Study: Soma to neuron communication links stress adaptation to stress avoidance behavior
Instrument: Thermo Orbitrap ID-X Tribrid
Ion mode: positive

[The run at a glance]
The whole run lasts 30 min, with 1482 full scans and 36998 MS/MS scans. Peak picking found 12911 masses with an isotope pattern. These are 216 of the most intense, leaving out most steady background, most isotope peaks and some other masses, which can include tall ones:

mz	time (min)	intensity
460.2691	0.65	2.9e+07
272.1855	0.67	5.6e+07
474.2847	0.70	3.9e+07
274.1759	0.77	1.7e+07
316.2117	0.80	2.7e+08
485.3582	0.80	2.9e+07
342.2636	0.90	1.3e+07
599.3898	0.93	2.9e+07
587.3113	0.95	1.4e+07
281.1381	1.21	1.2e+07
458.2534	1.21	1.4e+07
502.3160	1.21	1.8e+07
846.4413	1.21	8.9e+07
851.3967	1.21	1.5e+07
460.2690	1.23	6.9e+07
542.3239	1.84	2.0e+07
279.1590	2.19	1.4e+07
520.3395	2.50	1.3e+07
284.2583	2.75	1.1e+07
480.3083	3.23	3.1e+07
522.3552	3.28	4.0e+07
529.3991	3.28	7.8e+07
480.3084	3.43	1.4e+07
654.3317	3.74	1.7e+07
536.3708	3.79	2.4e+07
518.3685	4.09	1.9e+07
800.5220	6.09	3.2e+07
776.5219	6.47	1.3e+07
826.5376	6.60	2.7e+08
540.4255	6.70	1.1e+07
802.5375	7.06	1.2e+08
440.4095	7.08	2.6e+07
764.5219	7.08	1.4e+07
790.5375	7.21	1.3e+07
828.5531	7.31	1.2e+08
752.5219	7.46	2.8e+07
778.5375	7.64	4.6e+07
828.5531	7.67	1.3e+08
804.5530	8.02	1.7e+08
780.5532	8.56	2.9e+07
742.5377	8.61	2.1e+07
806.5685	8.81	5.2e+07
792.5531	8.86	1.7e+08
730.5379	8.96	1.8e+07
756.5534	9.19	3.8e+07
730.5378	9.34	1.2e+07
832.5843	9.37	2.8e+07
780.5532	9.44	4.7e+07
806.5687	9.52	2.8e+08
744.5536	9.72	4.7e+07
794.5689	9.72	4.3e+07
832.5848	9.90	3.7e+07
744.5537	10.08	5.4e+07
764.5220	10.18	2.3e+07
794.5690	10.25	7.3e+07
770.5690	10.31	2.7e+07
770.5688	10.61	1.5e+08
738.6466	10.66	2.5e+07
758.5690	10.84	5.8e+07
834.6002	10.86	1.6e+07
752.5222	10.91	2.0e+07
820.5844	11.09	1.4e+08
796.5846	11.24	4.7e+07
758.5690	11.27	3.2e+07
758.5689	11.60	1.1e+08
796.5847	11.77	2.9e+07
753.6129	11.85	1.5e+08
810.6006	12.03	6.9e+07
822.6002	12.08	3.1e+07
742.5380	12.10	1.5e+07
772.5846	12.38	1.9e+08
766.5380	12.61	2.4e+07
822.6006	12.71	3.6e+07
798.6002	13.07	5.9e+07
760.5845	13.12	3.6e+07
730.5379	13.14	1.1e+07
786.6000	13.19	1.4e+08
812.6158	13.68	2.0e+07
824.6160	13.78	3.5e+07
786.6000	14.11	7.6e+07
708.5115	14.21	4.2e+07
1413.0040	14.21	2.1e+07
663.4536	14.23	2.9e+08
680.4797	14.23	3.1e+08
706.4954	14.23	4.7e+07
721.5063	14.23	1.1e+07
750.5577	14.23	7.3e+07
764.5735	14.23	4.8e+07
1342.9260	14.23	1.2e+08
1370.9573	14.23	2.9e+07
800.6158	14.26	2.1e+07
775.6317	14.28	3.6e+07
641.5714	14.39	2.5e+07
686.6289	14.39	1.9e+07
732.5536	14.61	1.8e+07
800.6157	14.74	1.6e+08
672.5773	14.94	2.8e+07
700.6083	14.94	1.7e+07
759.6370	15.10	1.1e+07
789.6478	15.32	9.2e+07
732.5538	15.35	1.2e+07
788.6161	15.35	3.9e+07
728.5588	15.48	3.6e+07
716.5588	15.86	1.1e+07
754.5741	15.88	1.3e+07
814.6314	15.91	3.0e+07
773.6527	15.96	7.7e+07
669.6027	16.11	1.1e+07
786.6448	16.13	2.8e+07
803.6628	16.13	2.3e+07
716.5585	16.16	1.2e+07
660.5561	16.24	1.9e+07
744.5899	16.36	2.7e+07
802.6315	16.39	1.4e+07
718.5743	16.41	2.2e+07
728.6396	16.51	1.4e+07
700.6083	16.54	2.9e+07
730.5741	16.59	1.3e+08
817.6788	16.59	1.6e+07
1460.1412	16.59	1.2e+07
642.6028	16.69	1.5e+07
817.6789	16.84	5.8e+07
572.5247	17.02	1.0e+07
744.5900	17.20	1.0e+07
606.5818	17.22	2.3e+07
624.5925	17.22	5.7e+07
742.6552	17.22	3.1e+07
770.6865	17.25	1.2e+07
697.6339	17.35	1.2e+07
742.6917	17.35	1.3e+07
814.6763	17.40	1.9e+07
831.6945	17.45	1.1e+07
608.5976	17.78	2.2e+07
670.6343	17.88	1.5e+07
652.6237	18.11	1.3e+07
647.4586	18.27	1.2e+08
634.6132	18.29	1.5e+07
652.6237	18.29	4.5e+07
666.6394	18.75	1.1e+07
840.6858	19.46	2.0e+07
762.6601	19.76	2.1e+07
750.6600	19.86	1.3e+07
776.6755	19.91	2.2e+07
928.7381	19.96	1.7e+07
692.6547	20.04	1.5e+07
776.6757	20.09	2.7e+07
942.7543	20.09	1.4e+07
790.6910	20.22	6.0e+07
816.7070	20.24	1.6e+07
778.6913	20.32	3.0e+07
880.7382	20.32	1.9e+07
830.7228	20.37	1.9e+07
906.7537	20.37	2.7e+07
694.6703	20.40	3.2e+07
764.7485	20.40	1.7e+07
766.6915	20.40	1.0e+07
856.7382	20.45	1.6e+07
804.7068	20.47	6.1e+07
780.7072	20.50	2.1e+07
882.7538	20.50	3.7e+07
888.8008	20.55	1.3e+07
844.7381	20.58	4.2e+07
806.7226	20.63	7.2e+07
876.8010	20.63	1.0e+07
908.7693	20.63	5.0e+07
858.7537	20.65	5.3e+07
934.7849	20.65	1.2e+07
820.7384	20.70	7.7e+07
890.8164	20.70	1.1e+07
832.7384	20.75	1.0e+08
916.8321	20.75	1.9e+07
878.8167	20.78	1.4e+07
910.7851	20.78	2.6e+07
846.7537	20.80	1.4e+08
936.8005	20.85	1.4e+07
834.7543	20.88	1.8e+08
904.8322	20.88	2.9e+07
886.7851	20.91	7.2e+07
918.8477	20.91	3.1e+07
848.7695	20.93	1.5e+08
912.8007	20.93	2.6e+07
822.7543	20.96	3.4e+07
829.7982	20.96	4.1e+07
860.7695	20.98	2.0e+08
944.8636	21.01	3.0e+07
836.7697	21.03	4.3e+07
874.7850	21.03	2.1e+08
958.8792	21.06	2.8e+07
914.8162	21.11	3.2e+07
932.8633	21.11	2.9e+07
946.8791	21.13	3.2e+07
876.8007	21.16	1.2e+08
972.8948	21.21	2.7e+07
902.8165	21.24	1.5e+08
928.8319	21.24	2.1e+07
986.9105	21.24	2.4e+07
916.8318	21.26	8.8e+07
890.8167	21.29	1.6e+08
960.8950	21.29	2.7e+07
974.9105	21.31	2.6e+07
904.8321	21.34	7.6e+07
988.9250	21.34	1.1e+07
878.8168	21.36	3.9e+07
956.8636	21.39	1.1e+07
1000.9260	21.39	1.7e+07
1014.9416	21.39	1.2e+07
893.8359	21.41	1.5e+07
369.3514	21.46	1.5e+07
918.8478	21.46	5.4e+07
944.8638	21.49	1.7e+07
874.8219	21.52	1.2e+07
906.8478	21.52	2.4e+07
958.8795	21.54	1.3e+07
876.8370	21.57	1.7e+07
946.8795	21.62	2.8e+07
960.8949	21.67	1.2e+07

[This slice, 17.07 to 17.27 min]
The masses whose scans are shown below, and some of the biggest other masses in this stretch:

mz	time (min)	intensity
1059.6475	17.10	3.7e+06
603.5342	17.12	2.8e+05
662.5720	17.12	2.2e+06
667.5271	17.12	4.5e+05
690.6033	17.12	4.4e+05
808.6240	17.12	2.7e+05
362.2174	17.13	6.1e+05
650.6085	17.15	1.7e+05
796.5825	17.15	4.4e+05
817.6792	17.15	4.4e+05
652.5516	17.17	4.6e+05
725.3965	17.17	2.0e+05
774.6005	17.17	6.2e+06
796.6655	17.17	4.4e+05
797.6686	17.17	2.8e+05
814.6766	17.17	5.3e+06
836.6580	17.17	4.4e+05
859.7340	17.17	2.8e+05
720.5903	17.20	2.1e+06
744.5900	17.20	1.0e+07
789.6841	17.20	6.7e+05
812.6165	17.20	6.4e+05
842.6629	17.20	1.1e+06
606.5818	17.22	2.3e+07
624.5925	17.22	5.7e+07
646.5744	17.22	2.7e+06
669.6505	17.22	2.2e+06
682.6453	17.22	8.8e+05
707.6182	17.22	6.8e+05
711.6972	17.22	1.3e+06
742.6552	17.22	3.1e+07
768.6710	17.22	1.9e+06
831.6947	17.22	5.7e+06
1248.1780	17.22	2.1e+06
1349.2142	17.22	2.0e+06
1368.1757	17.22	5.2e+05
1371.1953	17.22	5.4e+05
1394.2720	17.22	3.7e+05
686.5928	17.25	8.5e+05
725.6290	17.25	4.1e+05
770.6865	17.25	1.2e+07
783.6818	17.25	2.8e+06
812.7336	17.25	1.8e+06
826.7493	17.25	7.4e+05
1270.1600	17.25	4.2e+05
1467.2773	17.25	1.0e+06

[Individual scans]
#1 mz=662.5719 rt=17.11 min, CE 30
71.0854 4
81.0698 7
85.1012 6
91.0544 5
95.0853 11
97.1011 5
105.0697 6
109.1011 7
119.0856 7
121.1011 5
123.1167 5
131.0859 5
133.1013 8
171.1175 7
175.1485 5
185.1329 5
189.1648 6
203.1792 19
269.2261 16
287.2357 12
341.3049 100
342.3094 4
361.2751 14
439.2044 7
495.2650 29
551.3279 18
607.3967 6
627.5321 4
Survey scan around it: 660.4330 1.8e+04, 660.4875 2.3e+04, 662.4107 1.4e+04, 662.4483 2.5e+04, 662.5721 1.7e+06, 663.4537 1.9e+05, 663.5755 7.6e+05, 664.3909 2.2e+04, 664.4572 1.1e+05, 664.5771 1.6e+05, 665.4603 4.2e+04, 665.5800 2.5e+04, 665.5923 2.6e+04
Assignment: Level 3: DG 18:0_20:4 | C41H72O5 | [M+NH4]+.
Peak formulas, by exact mass: 627.5321 C41H71O4+ (H2O + NH3 lost); 361.2751 C26H35N+•; 341.3049 C21H41O3+; 287.2357 C20H31O+; 269.2261 C20H29+; 203.1792 C15H23+; 185.1329 C14H17+; 175.1485 C13H19+; 133.1013 C10H13+; 131.0859 C10H11+; 123.1167 C9H15+; 121.1011 C9H13+; 119.0856 C9H11+; 109.1011 C8H13+; 105.0697 C8H9+; 97.1011 C7H13+; 95.0853 C7H11+; 91.0544 C7H7+; 85.1012 C6H13+; 81.0698 C6H9+; 71.0854 C5H11+

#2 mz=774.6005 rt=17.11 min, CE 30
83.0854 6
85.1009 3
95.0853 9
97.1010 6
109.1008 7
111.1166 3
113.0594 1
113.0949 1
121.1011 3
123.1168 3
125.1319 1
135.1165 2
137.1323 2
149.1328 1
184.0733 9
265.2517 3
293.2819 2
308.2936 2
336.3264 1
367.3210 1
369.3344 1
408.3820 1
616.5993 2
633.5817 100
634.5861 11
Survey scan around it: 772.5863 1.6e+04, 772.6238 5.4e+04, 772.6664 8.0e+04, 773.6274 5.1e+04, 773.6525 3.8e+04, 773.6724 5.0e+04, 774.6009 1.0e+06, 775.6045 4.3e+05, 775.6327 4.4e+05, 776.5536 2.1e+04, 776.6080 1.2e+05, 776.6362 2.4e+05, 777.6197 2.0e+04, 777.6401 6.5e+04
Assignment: Composition C43H85NO8P+; not identified further.
Peak formulas, by exact mass: 633.5817 C41H77O4+; 184.0733 C5H15NO4P+; 109.1008 C8H13+; 97.1010 C7H13+; 95.0853 C7H11+; 83.0854 C6H11+

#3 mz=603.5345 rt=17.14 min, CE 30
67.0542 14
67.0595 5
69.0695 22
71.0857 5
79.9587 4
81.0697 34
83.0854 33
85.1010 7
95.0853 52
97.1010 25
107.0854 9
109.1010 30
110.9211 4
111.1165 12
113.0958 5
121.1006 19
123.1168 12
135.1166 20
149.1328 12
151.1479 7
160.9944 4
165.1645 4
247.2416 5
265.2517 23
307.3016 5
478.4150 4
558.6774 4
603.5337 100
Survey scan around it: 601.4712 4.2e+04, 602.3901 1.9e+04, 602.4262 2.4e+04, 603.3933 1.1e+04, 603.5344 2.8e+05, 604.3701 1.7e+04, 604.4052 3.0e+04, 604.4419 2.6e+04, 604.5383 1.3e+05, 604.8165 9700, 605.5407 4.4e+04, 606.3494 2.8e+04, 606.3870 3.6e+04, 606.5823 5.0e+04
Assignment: Tentative composition C39H71O4+.
Peak formulas, by exact mass: 603.5337 C39H71O4+ (precursor); 265.2517 C18H33O+; 247.2416 C18H31+; 151.1479 C11H19+; 149.1328 C11H17+; 135.1166 C10H15+; 123.1168 C9H15+; 121.1006 C9H13+; 113.0958 C7H13O+; 111.1165 C8H15+; 109.1010 C8H13+; 107.0854 C8H11+; 97.1010 C7H13+; 95.0853 C7H11+; 85.1010 C6H13+; 83.0854 C6H11+; 81.0697 C6H9+; 71.0857 C5H11+; 69.0695 C5H9+; 67.0542 C5H7+

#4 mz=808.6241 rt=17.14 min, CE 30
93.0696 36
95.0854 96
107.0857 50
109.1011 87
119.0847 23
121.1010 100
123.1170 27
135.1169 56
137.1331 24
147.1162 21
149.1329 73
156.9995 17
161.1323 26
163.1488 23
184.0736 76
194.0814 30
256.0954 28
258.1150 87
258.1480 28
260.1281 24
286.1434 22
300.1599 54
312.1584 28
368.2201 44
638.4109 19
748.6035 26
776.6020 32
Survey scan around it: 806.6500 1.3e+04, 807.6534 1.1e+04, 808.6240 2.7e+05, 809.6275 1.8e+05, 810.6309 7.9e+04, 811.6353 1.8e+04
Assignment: Formula only (level 4): ion C47H87NO7P+; adduct uncertain.
Peak formulas, by exact mass: 312.1584 C19H22NO3+; 286.1434 C17H20NO3+; 260.1281 C15H18NO3+; 258.1480 C16H20NO2+; 256.0954 C15H14NO3+; 194.0814 C10H12NO3+; 184.0736 C5H15NO4P+; 163.1488 C12H19+; 161.1323 C12H17+; 149.1329 C11H17+; 147.1162 C11H15+; 137.1331 C10H17+; 135.1169 C10H15+; 123.1170 C9H15+; 121.1010 C9H13+; 119.0847 C9H11+; 109.1011 C8H13+; 107.0857 C8H11+; 95.0854 C7H11+; 93.0696 C7H9+

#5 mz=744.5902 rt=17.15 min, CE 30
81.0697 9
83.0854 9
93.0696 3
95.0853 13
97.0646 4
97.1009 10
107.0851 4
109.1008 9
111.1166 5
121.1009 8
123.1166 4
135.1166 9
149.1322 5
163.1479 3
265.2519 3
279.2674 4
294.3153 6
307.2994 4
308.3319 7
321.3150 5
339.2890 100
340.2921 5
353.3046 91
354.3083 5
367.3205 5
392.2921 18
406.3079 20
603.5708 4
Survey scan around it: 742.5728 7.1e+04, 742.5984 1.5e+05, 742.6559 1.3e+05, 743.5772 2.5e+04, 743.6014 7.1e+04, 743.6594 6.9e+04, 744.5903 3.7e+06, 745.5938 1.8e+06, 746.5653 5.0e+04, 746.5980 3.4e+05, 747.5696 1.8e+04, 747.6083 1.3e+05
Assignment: C42H83NO7P+; most likely C42H82NO7P as [M+H]+. No structure assigned. Class: Glycerophospholipids.
Peak formulas, by exact mass: 406.3079 C21H45NO4P+; 392.2921 C20H43NO4P+; 367.3205 C23H43O3+; 353.3046 C22H41O3+; 339.2890 C21H39O3+; 321.3150 C22H41O+; 294.3153 C20H40N+; 149.1322 C11H17+; 135.1166 C10H15+; 123.1166 C9H15+; 121.1009 C9H13+; 111.1166 C8H15+; 109.1008 C8H13+; 97.1009 C7H13+; 95.0853 C7H11+; 83.0854 C6H11+; 81.0697 C6H9+

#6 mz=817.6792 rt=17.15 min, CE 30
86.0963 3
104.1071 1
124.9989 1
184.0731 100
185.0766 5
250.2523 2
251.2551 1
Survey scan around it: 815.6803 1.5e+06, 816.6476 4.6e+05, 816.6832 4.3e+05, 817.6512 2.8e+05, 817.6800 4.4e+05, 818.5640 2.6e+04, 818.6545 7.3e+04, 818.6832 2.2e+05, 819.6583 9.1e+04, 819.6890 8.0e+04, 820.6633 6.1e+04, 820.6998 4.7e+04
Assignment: C46H94N2O7P+; most likely C46H90NO7P as [M+NH4]+. No structure assigned. This scan alone may not settle the call.
Peak formulas, by exact mass: 184.0731 C5H15NO4P+

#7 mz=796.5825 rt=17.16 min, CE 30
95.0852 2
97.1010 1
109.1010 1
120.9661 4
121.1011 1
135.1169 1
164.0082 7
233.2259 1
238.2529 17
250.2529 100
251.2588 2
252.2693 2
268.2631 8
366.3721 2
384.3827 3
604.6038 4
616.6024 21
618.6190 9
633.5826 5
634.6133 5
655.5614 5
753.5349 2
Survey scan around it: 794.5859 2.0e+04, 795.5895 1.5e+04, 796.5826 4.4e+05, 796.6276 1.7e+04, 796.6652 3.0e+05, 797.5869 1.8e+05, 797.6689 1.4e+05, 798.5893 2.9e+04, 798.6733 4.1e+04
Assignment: Lipid PE 38:1 (C43H84NO8P, [M+Na]+); chains and positions are not fixed. This ion alone may not settle the call.
Peak formulas, by exact mass: 655.5614 C41H76NaO4+; 634.6133 C41H80NO3+; 616.6024 C41H78NO2+; 268.2631 C17H34NO+; 250.2529 C17H32N+; 238.2529 C16H32N+; 164.0082 C2H8NNaO4P+

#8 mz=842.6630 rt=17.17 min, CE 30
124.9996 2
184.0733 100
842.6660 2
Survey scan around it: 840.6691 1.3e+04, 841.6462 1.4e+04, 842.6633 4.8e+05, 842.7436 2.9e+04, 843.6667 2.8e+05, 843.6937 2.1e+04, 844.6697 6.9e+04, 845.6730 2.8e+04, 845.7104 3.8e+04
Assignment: C48H93NO8P+; most likely C48H92NO8P as [M+H]+. No structure assigned. Class: Glycerophospholipids.
Peak formulas, by exact mass: 842.6660 C48H93NO8P+ (precursor); 184.0733 C5H15NO4P+

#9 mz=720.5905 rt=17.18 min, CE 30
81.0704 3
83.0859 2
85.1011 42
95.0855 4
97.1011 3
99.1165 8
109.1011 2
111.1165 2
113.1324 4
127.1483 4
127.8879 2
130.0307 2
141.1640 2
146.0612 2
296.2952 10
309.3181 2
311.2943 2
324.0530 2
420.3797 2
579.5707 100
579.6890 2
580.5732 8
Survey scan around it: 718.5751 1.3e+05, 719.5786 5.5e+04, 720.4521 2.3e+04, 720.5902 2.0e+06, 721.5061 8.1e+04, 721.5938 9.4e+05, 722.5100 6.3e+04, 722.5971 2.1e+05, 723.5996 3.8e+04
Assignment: Composition C40H83NO7P+; not identified further.
Peak formulas, by exact mass: 579.5707 C38H75O3+; 296.2952 C19H38NO+; 127.1483 C9H19+; 113.1324 C8H17+; 99.1165 C7H15+; 85.1011 C6H13+

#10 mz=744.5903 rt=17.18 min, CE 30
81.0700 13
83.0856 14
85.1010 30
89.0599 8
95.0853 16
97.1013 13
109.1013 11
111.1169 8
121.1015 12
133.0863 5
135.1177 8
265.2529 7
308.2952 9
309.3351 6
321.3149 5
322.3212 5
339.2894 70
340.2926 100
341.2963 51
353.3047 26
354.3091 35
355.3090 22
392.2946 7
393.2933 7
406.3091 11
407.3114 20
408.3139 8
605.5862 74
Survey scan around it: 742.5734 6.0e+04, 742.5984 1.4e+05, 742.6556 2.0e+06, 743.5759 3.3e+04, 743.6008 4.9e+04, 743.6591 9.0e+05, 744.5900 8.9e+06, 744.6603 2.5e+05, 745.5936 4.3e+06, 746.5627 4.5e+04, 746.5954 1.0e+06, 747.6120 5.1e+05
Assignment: Composition C42H83NO7P+; not identified further.
Peak formulas, by exact mass: 605.5862 C40H77O3+; 406.3091 C28H40NO+; 392.2946 C27H38NO+; 353.3047 C22H41O3+; 339.2894 C21H39O3+; 321.3149 C22H41O+; 308.2952 C20H38NO+; 265.2529 C18H33O+; 121.1015 C9H13+; 111.1169 C8H15+; 109.1013 C8H13+; 97.1013 C7H13+; 95.0853 C7H11+; 85.1010 C6H13+; 83.0856 C6H11+; 81.0700 C6H9+

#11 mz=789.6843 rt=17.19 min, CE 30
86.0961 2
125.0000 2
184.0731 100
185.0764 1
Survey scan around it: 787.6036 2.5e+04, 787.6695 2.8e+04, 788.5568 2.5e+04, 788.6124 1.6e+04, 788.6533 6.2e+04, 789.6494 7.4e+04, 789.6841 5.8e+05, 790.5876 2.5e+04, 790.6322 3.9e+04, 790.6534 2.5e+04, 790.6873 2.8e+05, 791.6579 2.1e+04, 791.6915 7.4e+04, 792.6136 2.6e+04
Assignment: C45H94N2O6P+; most likely C45H93N2O6P as [M+H]+. No structure assigned. Class: Sphingolipids.
Peak formulas, by exact mass: 184.0731 C5H15NO4P+

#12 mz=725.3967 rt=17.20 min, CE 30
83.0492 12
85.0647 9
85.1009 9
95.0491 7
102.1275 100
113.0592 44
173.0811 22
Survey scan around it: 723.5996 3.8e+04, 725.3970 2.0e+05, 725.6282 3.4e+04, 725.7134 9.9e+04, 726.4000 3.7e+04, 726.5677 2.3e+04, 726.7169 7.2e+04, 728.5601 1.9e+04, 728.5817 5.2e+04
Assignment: Fragments with one fitting formula: 113.0592 C6H9O2+, 102.1275 C6H16N+, 95.0491 C6H7O+, 85.1009 C6H13+, 85.0647 C5H9O+, 83.0492 C5H7O+. Formula: undetermined. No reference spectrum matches.

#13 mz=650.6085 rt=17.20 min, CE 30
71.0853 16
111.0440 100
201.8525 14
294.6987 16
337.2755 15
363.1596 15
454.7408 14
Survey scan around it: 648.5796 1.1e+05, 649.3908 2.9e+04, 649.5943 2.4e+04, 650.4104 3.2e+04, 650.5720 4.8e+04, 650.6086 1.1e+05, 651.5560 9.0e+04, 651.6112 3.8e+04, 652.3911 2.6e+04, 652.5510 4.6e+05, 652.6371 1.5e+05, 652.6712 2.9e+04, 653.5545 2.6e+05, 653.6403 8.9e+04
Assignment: Composition C41H80NO4+; not identified further. This scan alone may not settle the call.
Peak formulas, by exact mass: 111.0440 C6H7O2+; 71.0853 C5H11+

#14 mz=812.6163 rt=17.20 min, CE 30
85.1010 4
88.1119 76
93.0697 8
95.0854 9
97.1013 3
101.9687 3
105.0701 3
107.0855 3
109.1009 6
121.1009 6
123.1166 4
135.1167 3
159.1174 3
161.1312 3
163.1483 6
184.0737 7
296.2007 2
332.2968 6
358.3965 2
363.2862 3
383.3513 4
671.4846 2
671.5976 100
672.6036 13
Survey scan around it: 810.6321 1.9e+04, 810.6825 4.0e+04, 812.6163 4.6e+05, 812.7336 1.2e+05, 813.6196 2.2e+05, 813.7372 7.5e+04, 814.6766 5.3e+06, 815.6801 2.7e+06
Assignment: Composition C46H87NO8P+; not identified further. Class: Glycerophospholipids.
Peak formulas, by exact mass: 671.5976 C44H79O4+; 184.0737 C5H15NO4P+; 163.1483 C12H19+; 121.1009 C9H13+; 109.1009 C8H13+; 95.0854 C7H11+; 93.0697 C7H9+; 88.1119 C5H14N+; 85.1010 C6H13+

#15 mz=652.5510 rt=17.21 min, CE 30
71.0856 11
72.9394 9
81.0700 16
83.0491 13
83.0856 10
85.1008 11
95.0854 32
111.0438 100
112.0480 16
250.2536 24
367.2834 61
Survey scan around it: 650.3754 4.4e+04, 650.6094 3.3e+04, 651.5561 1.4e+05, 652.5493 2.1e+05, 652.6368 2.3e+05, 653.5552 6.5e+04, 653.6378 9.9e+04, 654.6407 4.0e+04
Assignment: Tentative composition C39H74NO6+. The spectrum may be mixed.
Peak formulas, by exact mass: 367.2834 C22H39O4+; 111.0438 C6H7O2+; 95.0854 C7H11+; 85.1008 C6H13+; 83.0856 C6H11+; 83.0491 C5H7O+; 81.0700 C6H9+; 71.0856 C5H11+

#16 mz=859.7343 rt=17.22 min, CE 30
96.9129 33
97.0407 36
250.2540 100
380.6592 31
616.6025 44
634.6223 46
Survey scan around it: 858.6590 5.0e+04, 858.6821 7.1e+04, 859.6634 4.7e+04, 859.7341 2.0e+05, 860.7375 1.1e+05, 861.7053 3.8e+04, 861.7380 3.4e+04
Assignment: Tentative composition C49H99N2O9+. This scan alone may not settle the call.

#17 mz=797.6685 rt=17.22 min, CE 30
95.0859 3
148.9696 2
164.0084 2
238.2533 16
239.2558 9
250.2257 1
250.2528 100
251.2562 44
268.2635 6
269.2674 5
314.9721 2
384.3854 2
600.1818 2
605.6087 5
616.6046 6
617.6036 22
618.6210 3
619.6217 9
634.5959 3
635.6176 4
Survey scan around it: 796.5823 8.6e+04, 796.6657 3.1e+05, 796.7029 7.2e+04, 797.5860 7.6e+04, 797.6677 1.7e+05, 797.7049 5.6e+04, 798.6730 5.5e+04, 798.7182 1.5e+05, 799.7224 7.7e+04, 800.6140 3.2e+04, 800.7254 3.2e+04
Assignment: Lipid HexCer 41:2;O2 (C47H89NO8, [M+H]+); chains and positions are not fixed. The selected precursor is its M+1 isotope peak.

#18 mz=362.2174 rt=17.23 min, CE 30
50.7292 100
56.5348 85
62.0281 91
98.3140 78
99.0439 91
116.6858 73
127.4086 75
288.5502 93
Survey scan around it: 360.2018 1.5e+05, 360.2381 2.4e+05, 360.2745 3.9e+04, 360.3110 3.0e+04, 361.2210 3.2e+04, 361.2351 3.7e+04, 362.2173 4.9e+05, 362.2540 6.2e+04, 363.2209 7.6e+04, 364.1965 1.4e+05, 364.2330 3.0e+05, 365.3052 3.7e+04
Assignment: Tentative composition C17H32NO7+. This scan alone may not settle the call. Much of the strong signal is not assigned to this ion.

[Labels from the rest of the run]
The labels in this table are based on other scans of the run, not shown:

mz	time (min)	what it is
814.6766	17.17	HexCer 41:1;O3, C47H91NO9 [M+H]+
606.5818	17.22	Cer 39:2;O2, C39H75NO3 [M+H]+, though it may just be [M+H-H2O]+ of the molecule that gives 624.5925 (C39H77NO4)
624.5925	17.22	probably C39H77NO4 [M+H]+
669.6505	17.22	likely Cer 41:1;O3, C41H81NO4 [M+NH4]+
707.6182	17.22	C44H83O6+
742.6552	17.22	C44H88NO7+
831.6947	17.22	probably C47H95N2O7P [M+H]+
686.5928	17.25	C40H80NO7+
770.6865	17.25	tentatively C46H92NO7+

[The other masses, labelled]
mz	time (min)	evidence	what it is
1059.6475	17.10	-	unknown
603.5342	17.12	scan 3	tentatively C39H71O4+
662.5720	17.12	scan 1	DG 18:0_20:4, C41H72O5 [M+NH4]+
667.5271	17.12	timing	probably [M+Na]+ of the molecule that gives 662.5720 (DG 18:0_20:4)
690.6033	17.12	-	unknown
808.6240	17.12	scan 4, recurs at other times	C47H87NO7P+ (perhaps background, or a peak's tail)
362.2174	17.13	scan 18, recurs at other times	tentatively C17H32NO7+ (the spectrum may be mixed) (perhaps background, or a peak's tail)
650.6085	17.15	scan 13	probably C41H80NO4+
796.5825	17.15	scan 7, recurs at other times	likely PE 38:1, C43H84NO8P [M+Na]+ (perhaps background, or a peak's tail)
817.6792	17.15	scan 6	probably C46H90NO7P [M+NH4]+
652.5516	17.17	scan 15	tentatively C39H74NO6+ (the spectrum may be mixed)
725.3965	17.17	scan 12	unknown
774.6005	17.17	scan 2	C43H85NO8P+
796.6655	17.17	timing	probably [M+H-H2O]+ of the molecule that gives 814.6766 (HexCer 41:1;O3)
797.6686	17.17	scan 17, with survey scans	probably an isotope peak of 796.6655
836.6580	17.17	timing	probably [M+Na]+ of the molecule that gives 814.6766 (HexCer 41:1;O3)
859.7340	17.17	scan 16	tentatively C49H99N2O9+
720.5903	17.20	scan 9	C40H83NO7P+
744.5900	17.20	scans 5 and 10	probably C42H82NO7P [M+H]+
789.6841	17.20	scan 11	probably C45H93N2O6P [M+H]+
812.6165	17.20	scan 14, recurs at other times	C46H87NO8P+ (perhaps background, or a peak's tail)
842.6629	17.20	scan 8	probably C48H92NO8P [M+H]+
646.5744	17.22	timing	probably [M+Na]+ of the molecule that gives 624.5925 (C39H77NO4)
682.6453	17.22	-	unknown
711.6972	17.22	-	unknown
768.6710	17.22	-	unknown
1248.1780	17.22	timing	probably [2M+H]+ of the molecule that gives 624.5925 (C39H77NO4)
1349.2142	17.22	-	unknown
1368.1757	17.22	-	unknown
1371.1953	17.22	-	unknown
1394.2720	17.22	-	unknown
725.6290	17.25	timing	probably [M+H]+ of the molecule that gives 742.6552 (C44H84O7)
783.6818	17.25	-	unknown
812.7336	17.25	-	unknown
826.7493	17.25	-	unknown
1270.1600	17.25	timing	probably [2M+Na]+ of the molecule that gives 624.5925 (C39H77NO4)
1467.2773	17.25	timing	probably [2M+NH4]+ of the molecule that gives 742.6552 (C44H84O7)

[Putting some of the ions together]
- At 17.12 min, 2 masses probably come from one molecule, DG 18:0_20:4 (C41H72O5): 662.5720 [M+NH4]+ and 667.5271 [M+Na]+.
- At 17.17 min, 3 masses probably come from one molecule, HexCer 41:1;O3 (C47H91NO9): 814.6766 [M+H]+, 836.6580 [M+Na]+ and 796.6655 [M+H-H2O]+.
- At 17.22 min, 4 masses probably come from one molecule, C39H77NO4: 624.5925 [M+H]+, 646.5744 [M+Na]+, 1248.1780 [2M+H]+ and 1270.1600 [2M+Na]+.
- At 17.22 min, 3 masses probably come from one molecule, C44H84O7: 742.6552 [M+NH4]+, 725.6290 [M+H]+ and 1467.2773 [2M+NH4]+.